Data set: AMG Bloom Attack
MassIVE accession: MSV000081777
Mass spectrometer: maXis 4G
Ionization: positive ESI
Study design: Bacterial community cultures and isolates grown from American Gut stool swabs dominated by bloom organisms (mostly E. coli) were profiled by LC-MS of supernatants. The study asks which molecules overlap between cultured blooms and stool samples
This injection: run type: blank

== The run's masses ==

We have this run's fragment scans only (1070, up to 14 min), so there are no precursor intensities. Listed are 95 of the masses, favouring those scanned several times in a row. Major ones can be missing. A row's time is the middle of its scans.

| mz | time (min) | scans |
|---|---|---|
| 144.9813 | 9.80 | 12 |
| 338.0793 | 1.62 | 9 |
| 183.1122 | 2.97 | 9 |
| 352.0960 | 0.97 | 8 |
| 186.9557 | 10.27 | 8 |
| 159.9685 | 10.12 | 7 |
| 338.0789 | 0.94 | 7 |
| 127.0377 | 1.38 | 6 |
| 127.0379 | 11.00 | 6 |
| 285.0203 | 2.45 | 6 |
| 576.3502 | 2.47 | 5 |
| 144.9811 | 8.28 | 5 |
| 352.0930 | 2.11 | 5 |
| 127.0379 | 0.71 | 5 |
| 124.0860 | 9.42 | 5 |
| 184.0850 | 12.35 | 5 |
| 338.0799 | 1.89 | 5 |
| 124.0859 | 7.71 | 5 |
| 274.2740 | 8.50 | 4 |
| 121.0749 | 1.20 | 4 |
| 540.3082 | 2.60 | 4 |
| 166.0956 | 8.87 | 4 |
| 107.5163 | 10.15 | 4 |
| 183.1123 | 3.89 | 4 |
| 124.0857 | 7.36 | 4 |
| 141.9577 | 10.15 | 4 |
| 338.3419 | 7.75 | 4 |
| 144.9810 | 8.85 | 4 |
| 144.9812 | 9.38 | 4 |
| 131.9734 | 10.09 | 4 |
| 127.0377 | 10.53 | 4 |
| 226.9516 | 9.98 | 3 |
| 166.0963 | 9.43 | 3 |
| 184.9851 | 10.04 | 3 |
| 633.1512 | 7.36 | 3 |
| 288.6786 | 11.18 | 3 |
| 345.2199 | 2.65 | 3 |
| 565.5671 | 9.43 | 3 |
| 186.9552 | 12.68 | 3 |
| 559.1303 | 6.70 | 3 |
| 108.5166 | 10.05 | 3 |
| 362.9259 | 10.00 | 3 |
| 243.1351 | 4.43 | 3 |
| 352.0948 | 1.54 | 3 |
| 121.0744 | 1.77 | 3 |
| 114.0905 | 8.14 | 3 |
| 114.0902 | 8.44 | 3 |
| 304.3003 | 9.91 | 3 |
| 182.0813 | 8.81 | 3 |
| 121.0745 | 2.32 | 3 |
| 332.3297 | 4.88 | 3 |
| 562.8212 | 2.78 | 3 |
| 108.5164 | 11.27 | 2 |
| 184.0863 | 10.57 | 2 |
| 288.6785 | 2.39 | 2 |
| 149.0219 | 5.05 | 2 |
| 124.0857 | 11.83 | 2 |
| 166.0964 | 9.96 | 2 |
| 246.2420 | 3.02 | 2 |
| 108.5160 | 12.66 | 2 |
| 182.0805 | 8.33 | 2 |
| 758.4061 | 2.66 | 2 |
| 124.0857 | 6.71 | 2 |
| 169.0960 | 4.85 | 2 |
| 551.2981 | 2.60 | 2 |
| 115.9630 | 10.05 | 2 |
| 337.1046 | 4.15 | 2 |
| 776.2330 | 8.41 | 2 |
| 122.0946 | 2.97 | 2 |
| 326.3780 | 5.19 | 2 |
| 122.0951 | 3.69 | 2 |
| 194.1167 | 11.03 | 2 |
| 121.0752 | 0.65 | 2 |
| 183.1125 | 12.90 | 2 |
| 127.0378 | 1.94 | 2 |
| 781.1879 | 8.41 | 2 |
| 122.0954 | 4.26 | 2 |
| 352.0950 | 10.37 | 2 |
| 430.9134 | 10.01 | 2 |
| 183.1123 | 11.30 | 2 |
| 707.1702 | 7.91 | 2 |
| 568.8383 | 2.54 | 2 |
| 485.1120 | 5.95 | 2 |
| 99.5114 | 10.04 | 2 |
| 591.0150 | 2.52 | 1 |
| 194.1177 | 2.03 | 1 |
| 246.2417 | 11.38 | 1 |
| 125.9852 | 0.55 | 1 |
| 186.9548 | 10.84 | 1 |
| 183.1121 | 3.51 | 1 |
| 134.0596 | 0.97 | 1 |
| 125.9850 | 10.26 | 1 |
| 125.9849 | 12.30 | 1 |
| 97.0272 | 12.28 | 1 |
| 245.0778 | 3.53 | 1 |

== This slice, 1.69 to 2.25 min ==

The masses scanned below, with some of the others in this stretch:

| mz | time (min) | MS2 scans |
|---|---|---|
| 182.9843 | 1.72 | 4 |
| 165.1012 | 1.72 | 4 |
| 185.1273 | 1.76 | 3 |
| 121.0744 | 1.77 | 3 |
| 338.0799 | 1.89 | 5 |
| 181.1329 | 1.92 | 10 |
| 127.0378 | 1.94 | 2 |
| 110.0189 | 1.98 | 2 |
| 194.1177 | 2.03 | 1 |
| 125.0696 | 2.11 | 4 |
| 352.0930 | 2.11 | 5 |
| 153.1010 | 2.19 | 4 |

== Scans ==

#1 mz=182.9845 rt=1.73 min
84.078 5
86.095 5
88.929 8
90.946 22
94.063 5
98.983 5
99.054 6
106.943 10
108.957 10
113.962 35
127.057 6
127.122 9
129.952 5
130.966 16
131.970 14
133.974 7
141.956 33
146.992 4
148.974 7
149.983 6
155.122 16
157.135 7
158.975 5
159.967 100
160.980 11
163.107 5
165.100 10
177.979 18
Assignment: Likely inorganic or metal-containing ion. A better scan would help confirm this.

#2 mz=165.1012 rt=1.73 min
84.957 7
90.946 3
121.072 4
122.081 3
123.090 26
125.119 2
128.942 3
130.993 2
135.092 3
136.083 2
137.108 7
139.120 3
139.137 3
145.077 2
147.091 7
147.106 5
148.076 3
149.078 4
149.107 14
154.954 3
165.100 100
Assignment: Precursor loses C2H2O to 123.090. Tentative formulas, best first: C9H13N2O+ 0.67. Top candidate: [M+H]+ of C9H12N2O. If C9H13N2O+: peaks explained: 148.076 C9H10NO+, 147.091 C9H11N2+, 137.108 C8H13N2+, 135.092 C8H11N2+, 123.090 C7H11N2+.

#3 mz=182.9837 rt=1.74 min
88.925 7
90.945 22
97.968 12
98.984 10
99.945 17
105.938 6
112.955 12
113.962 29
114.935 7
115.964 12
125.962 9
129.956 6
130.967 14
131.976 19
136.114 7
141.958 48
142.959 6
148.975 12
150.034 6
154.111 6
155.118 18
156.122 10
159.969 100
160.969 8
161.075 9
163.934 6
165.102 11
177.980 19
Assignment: Likely inorganic or metal-containing ion. A better scan would help confirm this.

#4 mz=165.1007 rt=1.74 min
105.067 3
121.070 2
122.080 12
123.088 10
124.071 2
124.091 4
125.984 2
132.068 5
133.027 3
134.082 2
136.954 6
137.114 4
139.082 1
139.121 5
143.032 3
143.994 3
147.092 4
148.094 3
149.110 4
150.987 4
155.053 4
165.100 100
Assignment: Best ion formula, uncertain: C9H13N2O+. A better scan would help confirm this.

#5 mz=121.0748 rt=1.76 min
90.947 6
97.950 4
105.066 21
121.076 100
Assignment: Best ion formula, uncertain: C7H9N2+. Possibly formed in the source.

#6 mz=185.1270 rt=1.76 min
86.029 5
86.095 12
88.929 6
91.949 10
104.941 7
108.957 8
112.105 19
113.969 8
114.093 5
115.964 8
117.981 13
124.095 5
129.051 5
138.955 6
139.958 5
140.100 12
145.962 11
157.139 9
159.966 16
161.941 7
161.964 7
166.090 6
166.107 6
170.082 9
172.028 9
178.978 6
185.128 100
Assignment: Ion formula C9H17N2O2+; adduct and structure open. A better scan would help confirm this.

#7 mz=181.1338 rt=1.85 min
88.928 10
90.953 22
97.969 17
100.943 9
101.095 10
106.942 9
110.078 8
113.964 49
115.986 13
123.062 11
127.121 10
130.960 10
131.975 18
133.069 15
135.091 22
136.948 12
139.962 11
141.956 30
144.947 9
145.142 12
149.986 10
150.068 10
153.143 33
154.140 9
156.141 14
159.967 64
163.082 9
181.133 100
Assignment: Precursor loses C2H6O to 135.091.

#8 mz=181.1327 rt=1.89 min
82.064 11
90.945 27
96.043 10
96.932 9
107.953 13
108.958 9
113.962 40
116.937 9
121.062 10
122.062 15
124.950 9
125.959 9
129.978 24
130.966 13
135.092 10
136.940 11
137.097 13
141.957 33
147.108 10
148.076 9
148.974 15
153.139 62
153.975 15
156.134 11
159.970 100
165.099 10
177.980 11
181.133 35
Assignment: Fragments with one fitting formula: 153.139 C9H17N2+.

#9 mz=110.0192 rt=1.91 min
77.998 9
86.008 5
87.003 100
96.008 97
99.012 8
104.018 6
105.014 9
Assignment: Likely inorganic or metal-containing ion. A better scan would help confirm this.

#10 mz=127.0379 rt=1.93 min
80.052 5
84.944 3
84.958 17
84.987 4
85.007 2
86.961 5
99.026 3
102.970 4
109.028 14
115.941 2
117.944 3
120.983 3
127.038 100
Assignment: Best ion formula, uncertain: C6H7O3+. A better scan would help confirm this.

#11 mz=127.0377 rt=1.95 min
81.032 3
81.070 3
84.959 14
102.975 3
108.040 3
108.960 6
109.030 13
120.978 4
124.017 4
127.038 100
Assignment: Best ion formula, uncertain: C6H7O3+.

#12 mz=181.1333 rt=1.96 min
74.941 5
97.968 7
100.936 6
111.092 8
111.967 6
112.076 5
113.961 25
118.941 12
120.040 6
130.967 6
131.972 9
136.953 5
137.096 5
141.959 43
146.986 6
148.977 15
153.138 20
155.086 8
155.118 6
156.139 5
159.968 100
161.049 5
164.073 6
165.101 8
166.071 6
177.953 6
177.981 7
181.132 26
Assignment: Precursor loses CO to 153.138. Fragments with one fitting formula: 111.092 C6H11N2+.

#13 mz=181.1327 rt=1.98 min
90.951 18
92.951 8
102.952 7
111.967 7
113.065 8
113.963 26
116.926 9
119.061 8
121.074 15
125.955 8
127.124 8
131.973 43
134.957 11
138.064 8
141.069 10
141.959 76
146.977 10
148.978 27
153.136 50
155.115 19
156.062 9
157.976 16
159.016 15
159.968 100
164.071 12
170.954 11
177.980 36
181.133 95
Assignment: Precursor loses CO to 153.136. Fragments with one fitting formula: 127.124 C7H15N2+.

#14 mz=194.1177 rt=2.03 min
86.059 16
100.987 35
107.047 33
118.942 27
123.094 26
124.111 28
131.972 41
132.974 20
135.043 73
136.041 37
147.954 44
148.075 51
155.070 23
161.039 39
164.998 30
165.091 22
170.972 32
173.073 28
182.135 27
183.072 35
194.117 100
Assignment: Likely formula C11H15NO2 ([M+H]+, ion C11H16NO2+).

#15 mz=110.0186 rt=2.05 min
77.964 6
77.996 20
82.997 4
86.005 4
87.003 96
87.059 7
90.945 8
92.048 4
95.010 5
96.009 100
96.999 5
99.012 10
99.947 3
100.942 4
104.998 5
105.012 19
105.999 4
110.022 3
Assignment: Likely inorganic or metal-containing ion.

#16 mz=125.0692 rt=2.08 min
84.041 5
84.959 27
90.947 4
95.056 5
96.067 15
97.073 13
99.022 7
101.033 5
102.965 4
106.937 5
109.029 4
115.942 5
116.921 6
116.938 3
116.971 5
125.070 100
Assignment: Precursor loses CO to 97.073.

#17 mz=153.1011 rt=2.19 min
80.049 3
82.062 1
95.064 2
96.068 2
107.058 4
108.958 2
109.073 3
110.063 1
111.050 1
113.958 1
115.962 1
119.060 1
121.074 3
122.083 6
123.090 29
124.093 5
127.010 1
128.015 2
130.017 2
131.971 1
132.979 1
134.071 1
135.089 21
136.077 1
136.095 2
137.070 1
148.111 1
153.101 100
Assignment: Likely formula C8H12N2O ([M+H]+, ion C8H13N2O+). A better scan would help confirm this.
Assigned peaks: 80.049: C5H6N+ (C3H7NO lost); 119.060: C7H7N2+; 123.090: C7H11N2+ (CH2O lost); 137.070: C7H9N2O+ (CH4 lost); 153.101: precursor

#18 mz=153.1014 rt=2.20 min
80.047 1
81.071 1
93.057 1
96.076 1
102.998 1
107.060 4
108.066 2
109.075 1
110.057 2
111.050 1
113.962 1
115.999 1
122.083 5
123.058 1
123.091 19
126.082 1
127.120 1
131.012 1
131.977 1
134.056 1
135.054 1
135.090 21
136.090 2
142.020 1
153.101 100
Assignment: Likely formula C8H12N2O ([M+H]+, ion C8H13N2O+). A better scan would help confirm this.
Assigned peaks: 107.060: C6H7N2+ (C2H6O lost); 123.091: C7H11N2+ (CH2O lost); 135.090: C8H11N2+ (H2O lost); 153.101: precursor

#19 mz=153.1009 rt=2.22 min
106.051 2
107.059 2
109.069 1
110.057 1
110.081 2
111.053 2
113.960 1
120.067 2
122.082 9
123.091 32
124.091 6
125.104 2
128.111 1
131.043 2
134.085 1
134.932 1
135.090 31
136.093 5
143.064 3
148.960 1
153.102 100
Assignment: Likely formula C8H12N2O ([M+H]+, ion C8H13N2O+). A better scan would help confirm this.
Assigned peaks: 107.059: C6H7N2+ (C2H6O lost); 123.091: C7H11N2+ (CH2O lost); 135.090: C8H11N2+ (H2O lost); 153.102: precursor

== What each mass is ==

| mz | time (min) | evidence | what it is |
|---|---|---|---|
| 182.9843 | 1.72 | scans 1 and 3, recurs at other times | probably an inorganic or metal-containing ion (perhaps background, or a peak's tail) |
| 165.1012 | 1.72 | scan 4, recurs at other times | tentatively C9H13N2O+ (perhaps background, or a peak's tail) |
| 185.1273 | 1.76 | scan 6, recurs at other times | probably C9H17N2O2+ (perhaps background, or a peak's tail) |
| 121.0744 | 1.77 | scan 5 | tentatively C7H9N2+ |
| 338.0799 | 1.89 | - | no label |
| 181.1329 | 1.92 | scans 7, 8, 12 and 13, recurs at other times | no label (perhaps background, or a peak's tail) |
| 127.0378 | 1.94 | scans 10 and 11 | tentatively C6H7O3+ |
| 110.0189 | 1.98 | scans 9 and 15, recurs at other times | probably an inorganic or metal-containing ion (perhaps background, or a peak's tail) |
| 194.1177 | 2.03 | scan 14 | probably C11H15NO2 [M+H]+ |
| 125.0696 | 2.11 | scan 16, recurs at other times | no label (perhaps background, or a peak's tail) |
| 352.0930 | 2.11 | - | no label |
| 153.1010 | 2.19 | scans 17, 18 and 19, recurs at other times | probably C8H12N2O [M+H]+ (perhaps background, or a peak's tail) |